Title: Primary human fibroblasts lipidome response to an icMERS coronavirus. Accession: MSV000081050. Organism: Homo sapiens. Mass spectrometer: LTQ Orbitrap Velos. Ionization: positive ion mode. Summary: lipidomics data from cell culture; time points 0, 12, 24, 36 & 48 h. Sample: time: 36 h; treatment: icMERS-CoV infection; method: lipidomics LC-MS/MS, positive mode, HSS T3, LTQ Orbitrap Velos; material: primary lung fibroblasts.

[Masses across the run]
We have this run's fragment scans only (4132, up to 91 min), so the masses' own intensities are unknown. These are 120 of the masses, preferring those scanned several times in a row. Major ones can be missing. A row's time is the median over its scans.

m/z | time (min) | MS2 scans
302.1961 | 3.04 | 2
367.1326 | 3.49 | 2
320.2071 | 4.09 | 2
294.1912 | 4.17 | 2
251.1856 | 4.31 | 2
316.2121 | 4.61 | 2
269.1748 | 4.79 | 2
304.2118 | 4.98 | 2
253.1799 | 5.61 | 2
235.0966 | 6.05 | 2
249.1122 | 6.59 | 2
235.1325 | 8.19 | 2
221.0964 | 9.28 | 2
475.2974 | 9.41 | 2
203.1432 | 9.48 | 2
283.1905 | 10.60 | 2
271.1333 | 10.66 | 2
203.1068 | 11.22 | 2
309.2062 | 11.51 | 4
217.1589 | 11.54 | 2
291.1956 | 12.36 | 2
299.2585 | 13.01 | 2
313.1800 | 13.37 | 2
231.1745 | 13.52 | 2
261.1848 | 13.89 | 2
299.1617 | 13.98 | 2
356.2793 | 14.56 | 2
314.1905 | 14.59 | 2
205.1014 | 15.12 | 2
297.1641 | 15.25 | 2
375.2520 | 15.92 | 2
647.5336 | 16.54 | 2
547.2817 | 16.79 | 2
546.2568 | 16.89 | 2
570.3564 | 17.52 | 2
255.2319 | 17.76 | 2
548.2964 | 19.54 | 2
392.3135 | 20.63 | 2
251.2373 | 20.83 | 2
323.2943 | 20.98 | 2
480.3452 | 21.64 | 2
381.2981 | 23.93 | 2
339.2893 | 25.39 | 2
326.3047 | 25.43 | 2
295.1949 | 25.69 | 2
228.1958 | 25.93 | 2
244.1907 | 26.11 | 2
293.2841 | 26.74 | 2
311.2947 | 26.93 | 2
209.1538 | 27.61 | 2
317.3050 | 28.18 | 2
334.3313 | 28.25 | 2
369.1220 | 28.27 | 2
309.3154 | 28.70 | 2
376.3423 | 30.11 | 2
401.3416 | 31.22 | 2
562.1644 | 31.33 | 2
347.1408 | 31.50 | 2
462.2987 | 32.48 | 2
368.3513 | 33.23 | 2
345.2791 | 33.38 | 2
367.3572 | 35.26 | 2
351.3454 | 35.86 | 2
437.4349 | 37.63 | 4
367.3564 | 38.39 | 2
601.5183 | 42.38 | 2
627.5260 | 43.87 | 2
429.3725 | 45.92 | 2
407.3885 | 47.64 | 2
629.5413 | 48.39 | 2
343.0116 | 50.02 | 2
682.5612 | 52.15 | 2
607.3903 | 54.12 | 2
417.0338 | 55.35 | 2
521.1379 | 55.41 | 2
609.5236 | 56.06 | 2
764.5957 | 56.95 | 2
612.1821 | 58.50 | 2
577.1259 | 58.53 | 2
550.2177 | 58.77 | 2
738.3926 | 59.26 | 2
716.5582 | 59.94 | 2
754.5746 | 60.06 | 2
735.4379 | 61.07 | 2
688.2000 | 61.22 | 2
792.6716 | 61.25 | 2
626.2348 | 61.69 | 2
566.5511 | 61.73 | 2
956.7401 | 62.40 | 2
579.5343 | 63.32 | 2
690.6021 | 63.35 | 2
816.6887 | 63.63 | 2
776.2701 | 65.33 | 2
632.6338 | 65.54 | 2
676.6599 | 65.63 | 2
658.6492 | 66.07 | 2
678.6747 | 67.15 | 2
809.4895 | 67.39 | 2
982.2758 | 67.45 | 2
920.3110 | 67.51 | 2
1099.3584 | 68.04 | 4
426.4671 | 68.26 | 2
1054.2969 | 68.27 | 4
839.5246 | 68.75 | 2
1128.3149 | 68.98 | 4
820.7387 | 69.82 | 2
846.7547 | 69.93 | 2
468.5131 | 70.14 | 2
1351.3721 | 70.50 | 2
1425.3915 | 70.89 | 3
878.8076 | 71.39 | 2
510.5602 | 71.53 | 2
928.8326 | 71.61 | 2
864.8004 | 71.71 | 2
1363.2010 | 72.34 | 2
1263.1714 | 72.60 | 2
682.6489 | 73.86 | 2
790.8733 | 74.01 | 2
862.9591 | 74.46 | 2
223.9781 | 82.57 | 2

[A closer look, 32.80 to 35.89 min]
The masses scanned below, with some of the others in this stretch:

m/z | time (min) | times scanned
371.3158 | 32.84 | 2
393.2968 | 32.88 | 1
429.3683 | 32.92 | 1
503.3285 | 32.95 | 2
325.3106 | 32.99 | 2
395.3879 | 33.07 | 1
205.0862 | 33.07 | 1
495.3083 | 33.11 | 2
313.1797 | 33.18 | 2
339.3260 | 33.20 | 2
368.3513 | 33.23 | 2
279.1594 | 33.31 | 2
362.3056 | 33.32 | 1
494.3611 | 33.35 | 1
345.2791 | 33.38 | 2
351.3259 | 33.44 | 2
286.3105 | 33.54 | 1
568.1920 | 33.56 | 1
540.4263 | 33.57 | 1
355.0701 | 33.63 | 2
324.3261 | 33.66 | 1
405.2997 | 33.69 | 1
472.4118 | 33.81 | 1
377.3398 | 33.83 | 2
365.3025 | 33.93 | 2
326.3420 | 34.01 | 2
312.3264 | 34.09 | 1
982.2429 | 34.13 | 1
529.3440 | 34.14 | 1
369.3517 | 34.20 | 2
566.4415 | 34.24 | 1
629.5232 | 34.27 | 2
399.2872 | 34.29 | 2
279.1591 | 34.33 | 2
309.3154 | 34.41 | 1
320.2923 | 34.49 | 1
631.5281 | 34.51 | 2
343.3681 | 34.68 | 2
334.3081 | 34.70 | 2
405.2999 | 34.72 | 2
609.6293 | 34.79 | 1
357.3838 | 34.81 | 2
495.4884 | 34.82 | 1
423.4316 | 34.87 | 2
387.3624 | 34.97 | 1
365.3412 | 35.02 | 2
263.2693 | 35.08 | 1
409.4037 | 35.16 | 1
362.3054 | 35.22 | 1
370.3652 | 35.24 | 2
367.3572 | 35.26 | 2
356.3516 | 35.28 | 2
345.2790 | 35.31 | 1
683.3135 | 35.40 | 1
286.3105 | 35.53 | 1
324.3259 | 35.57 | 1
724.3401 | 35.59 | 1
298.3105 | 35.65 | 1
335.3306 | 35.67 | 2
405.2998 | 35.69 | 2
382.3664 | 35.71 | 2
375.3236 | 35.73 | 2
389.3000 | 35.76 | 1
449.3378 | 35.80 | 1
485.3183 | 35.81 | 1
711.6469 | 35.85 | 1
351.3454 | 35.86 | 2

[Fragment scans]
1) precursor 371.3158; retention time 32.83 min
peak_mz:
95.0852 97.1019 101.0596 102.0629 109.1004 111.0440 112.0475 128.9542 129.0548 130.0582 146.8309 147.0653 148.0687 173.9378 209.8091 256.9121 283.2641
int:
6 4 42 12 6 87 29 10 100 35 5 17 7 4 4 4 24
[M+H]+ of C22H42O4; best candidate, uncertain: Di(2-ethylhexyl) adipate, CCCCC(CC)COC(=O)CCCCC(=O)OCC(CC)CCCC. Estimated probability 0.61. Class: Fatty Acyls.
Candidates for C22H42O4 [M+H]+, with the chance of each:
  Di(2-ethylhexyl) adipate, CCCCC(CC)COC(=O)CCCCC(=O)OCC(CC)CCCC, p=61%
  Dioctyl adipate, CCCCCCCCOC(=O)CCCCC(=O)OCCCCCCCC, p=8%
  none of these, p=31%

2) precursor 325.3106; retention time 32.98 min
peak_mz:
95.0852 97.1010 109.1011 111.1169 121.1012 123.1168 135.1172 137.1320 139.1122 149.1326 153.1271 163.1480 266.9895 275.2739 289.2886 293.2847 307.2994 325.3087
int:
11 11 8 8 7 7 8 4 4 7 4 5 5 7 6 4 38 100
Ion C21H41O2+, likely [M+H]+ of C21H40O2; structure open. Estimated probability 0.92.

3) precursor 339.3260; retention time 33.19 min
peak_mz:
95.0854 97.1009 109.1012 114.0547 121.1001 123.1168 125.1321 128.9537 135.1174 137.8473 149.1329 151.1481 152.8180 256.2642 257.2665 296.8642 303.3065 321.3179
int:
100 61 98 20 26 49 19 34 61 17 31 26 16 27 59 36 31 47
Ion C22H43O2+, likely [M+H]+ of C22H42O2; structure open. Estimated probability 0.85.

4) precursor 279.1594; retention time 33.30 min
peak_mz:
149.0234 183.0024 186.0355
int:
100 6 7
Ion C16H23O4+, likely [M+H]+ of C16H22O4; structure open. Estimated probability 0.78.
Candidates for C16H22O4 [M+H]+, with the chance of each:
  Dibutyl phthalate, CCCCOC(=O)c1ccccc1C(=O)OCCCC, p=30%
  Diisobutyl phthalate, CC(C)COC(=O)c1ccccc1C(=O)OCC(C)C, p=7%
  Octyl hydrogen phthalate, CCCCCCCCOC(=O)c1ccccc1C(=O)O, p=6%
  none of these, p=57%

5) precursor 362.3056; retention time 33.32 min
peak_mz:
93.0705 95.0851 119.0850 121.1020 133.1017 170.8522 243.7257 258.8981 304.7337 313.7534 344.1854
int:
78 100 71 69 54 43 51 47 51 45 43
Composition C23H40NO2+; not identified further. Estimated probability 0.98.

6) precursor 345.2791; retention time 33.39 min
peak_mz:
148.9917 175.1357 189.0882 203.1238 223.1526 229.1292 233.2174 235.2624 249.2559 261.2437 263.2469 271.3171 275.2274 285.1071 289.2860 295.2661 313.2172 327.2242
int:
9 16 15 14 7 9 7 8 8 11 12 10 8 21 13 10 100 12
Composition C23H37O2+; not identified further. This scan alone may not settle the call. Some main peaks are unassigned, so the spectrum may be mixed.

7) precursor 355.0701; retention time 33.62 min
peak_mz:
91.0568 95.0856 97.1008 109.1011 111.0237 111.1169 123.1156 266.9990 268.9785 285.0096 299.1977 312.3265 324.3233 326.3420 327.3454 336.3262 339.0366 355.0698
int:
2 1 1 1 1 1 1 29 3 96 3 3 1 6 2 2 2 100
Likely siloxane background ion. Estimated probability 0.95.

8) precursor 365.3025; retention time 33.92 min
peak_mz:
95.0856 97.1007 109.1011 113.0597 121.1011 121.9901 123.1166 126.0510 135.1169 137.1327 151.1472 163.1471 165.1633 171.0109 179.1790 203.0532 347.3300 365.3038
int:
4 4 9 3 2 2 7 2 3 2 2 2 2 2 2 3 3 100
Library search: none. No confident formula. Small ions: 123.1166 C9H15+, 113.0597 C6H9O2+, 109.1011 C8H13+, 97.1007 C7H13+, 95.0856 C7H11+.

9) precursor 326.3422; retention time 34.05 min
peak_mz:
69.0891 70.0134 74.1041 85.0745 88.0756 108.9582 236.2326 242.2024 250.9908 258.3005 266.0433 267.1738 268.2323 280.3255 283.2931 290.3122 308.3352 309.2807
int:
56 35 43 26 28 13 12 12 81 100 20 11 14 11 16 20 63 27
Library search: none. No confident formula. Small ions: 88.0756 C4H10NO+.

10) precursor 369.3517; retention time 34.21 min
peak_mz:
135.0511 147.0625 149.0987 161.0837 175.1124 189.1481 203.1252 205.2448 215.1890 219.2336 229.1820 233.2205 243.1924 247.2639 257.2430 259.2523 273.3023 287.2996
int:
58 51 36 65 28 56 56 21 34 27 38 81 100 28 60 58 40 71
Composition C27H45+; not identified further. This scan alone may not settle the call. Some main peaks are unassigned, so the spectrum may be mixed.

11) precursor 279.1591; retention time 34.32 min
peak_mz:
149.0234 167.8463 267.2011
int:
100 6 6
Ion C16H23O4+, likely [M+H]+ of C16H22O4; structure open. Estimated probability 0.78.

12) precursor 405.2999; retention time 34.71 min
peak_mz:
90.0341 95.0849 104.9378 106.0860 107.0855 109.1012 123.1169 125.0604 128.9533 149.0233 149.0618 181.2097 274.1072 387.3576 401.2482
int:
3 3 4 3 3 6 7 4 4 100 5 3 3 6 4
Ion formula probably C25H41O4+. Estimated probability 0.69.

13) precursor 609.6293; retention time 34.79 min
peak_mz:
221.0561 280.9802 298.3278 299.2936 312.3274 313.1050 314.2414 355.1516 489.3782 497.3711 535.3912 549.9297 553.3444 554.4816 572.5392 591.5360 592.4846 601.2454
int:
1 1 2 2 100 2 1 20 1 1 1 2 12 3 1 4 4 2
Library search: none. Formula candidates: C39H81N2O2+, score 0.25.

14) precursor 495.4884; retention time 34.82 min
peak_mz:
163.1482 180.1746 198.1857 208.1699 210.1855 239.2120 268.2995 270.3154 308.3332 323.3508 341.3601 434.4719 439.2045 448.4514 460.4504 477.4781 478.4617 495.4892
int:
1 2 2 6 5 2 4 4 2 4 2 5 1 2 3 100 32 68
Ion C31H63N2O2+, likely [M+H]+ of C31H62N2O2; structure open. Estimated probability 0.92.

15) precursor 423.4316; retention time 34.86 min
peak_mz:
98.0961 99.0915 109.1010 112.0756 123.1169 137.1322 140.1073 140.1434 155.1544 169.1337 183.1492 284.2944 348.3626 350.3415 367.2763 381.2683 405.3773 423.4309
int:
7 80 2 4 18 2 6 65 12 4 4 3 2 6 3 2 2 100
Tentatively N-(2,2,6,6-tetramethylpiperidin-4-yl)octadecanamide, CCCCCCCCCCCCCCCCCC(=O)NC1CC(C)(C)NC(C)(C)C1 or a related isomer (C27H54N2O, [M+H]+). Estimated probability 0.65.

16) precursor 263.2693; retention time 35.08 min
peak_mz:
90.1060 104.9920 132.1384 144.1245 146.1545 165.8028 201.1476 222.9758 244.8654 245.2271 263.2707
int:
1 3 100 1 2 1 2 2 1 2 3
Composition C14H35N2O2+; not identified further. Estimated probability 0.92.

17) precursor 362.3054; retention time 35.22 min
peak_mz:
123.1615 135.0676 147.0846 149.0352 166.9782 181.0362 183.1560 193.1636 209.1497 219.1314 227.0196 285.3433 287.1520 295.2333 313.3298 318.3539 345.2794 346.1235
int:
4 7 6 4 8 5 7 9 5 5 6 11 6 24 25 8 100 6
Composition C23H40NO2+; not identified further. Estimated probability 0.98.

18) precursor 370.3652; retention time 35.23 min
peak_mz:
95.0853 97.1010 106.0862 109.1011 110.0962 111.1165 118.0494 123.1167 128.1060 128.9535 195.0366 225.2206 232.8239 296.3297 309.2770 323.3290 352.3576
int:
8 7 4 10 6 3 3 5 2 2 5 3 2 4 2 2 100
Tentatively 3-hydroxyoctadecanoyl amylamine, CCCCCCCCCCCCCCCC(O)CC(=O)NCCCCC or a related isomer (C23H47NO2, [M+H]+). Estimated probability 0.56.

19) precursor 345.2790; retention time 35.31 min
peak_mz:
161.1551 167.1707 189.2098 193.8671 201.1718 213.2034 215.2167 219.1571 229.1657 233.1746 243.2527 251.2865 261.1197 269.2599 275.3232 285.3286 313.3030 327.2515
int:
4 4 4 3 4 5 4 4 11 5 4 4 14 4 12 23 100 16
Composition C23H37O2+; not identified further. This scan alone may not settle the call. Some main peaks are unassigned, so the spectrum may be mixed.

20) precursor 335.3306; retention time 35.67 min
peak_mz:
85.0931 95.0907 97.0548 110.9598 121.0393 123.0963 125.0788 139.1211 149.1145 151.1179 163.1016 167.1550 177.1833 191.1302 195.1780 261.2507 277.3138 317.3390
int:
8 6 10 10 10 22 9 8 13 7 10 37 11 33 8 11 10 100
Composition C23H43O+; not identified further. This scan alone may not settle the call. Some main peaks are unassigned, so the spectrum may be mixed.

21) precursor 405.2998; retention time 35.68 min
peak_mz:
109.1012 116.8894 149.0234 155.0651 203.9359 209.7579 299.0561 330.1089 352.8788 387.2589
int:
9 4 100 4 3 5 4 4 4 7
Ion formula probably C25H41O4+. Estimated probability 0.76.
Candidates for C25H40O4 [M+H]+, with the chance of each:
  2-O-(2-ethylhexyl) 1-O-nonyl benzene-1,2-dicarboxylate, CCCCCCCCCOC(=O)c1ccccc1C(=O)OCC(CC)CCCC, p=5%
  CC(C)CCCCCCOC(=O)c1ccccc1C(=O)OCCCCCC(C)C, p=3%
  2-O-(6-methylheptyl) 1-O-nonyl benzene-1,2-dicarboxylate, CCCCCCCCCOC(=O)c1ccccc1C(=O)OCCCCCC(C)C, p=3%
  2-(5-ethyl-13-methyltetradecan-7-yl)oxycarbonylbenzoic acid, CCCCC(CC)CC(CCCCCC(C)C)OC(=O)c1ccccc1C(=O)O, p=3%
  2-(3,14-dimethylpentadecan-4-yloxycarbonyl)benzoic acid, CCC(C)C(CCCCCCCCCC(C)C)OC(=O)c1ccccc1C(=O)O, p=3%
  none of these, p=83%

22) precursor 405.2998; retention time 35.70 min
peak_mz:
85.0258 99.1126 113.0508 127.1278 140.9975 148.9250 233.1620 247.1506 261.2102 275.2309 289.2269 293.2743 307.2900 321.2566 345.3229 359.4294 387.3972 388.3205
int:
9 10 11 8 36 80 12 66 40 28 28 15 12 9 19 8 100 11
Ion formula probably C25H41O4+. This scan alone may not settle the call. Some main peaks are unassigned, so the spectrum may be mixed.

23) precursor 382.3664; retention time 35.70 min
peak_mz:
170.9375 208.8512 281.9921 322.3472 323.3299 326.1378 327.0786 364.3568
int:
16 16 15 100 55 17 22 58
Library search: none. Formula candidates: C24H48NO2+, score 0.88. The first would be C24H47NO2 as [M+H]+. Precursor loses H2O to 364.3568.

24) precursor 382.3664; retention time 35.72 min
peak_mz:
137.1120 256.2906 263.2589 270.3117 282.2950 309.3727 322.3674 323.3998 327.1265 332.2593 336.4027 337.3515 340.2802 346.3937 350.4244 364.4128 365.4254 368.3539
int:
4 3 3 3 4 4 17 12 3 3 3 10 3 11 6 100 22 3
Composition C24H48NO2+; not identified further. This scan alone may not settle the call. Some main peaks are unassigned, so the spectrum may be mixed.

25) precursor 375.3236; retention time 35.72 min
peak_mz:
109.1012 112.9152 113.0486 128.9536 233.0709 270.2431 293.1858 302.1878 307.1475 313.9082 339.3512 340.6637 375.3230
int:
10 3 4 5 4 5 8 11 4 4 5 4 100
Composition C23H44NaO2+; not identified further. Another ion of the same compound would help confirm this.

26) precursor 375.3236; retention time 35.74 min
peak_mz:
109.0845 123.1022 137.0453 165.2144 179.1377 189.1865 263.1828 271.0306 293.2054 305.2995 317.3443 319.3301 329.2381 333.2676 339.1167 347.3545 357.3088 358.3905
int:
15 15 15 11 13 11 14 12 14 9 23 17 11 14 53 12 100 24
Composition C23H44NaO2+; not identified further. Another ion of the same compound would help confirm this. Some main peaks are unassigned, so the spectrum may be mixed.

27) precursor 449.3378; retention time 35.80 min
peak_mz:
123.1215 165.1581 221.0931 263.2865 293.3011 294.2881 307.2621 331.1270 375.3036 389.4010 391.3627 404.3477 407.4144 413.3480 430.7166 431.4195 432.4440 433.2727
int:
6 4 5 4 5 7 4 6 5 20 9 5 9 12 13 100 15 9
Ion formula probably C26H45N2O4+. This scan alone may not settle the call. Some main peaks are unassigned, so the spectrum may be mixed.

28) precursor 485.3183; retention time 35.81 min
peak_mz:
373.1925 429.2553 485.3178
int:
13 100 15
Ion formula probably C30H46O3P+. Estimated probability 0.60.

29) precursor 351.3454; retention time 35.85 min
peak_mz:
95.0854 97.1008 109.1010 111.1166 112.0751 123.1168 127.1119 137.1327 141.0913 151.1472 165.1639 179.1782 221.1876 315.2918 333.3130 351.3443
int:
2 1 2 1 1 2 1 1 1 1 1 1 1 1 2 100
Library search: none. No confident formula. Small ions: 137.1327 C10H17+, 123.1168 C9H15+, 109.1010 C8H13+, 97.1008 C7H13+, 95.0854 C7H11+.

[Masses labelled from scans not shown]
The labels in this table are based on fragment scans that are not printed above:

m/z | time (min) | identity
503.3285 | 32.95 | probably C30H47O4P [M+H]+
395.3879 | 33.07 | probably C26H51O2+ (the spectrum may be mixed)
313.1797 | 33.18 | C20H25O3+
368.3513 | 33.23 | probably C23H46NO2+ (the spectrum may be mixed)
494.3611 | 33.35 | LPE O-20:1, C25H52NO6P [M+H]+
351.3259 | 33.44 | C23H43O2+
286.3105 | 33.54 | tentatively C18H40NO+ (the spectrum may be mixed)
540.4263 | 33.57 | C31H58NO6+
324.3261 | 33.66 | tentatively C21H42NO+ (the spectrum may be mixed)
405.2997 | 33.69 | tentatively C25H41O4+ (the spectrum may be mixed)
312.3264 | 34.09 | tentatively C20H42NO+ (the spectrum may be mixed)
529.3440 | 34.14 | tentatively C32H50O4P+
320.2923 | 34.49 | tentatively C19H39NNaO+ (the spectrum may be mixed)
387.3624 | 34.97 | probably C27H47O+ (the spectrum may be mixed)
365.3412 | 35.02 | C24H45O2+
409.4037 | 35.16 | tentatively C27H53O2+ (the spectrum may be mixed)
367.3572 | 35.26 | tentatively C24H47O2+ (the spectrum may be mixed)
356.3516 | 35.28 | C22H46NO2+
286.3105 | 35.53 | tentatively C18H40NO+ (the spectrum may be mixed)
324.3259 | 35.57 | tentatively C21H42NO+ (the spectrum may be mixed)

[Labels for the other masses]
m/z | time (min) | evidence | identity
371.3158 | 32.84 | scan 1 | tentatively Di(2-ethylhexyl) adipate, C22H42O4 [M+H]+, usually a lab contaminant
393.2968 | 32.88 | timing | probably [M+Na]+ of the molecule that gives 371.3158 (tentatively Di(2-ethylhexyl) adipate), usually a lab contaminant
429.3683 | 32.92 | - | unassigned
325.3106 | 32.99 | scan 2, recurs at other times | probably C21H40O2 [M+H]+ (perhaps background, or a peak's tail)
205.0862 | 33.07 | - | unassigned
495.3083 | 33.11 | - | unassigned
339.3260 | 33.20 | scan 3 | probably C22H42O2 [M+H]+
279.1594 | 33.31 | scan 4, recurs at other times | probably C16H22O4 [M+H]+ (perhaps background, or a peak's tail)
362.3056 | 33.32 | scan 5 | C23H40NO2+
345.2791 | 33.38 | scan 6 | probably C23H37O2+ (the spectrum may be mixed)
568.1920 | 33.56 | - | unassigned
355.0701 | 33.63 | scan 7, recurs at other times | probably a siloxane background ion (perhaps background, or a peak's tail)
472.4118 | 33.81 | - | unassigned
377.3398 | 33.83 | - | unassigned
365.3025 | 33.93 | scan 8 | unassigned
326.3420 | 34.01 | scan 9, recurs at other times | unassigned (perhaps background, or a peak's tail)
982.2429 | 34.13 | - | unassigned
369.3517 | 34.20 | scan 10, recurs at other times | probably C27H45+ (the spectrum may be mixed) (perhaps background, or a peak's tail)
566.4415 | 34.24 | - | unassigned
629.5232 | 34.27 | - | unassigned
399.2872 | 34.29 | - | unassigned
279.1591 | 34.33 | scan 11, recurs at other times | probably C16H22O4 [M+H]+ (perhaps background, or a peak's tail)
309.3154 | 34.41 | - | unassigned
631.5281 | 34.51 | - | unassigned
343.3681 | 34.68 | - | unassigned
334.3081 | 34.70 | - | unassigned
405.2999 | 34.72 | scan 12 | tentatively C25H41O4+
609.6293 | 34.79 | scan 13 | unassigned
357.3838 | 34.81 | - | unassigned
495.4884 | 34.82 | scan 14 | probably C31H62N2O2 [M+H]+
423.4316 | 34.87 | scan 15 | tentatively N-(2,2,6,6-tetramethylpiperidin-4-yl)octadecanamide or an isomer, C27H54N2O [M+H]+, usually a lab contaminant
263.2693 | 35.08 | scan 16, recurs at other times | C14H35N2O2+ (perhaps background, or a peak's tail)
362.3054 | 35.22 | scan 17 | C23H40NO2+
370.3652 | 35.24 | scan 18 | tentatively 3-hydroxyoctadecanoyl amylamine or an isomer, C23H47NO2 [M+H]+
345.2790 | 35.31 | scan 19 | probably C23H37O2+ (the spectrum may be mixed)
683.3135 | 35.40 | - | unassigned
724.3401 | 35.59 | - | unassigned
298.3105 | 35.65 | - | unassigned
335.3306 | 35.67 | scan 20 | probably C23H43O+ (the spectrum may be mixed)
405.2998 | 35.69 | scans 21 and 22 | tentatively C25H41O4+
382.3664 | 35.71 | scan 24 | probably C24H48NO2+ (the spectrum may be mixed)
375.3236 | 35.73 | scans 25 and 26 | probably C23H44NaO2+
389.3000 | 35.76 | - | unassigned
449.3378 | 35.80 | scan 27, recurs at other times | tentatively C26H45N2O4+ (the spectrum may be mixed) (perhaps background, or a peak's tail)
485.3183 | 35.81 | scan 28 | tentatively C30H46O3P+
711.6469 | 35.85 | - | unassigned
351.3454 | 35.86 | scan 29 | unassigned

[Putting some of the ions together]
- At 32.84 min, 2 masses probably come from one molecule, tentatively Di(2-ethylhexyl) adipate (C22H42O4), usually a lab contaminant: 371.3158 [M+H]+ and 393.2968 [M+Na]+.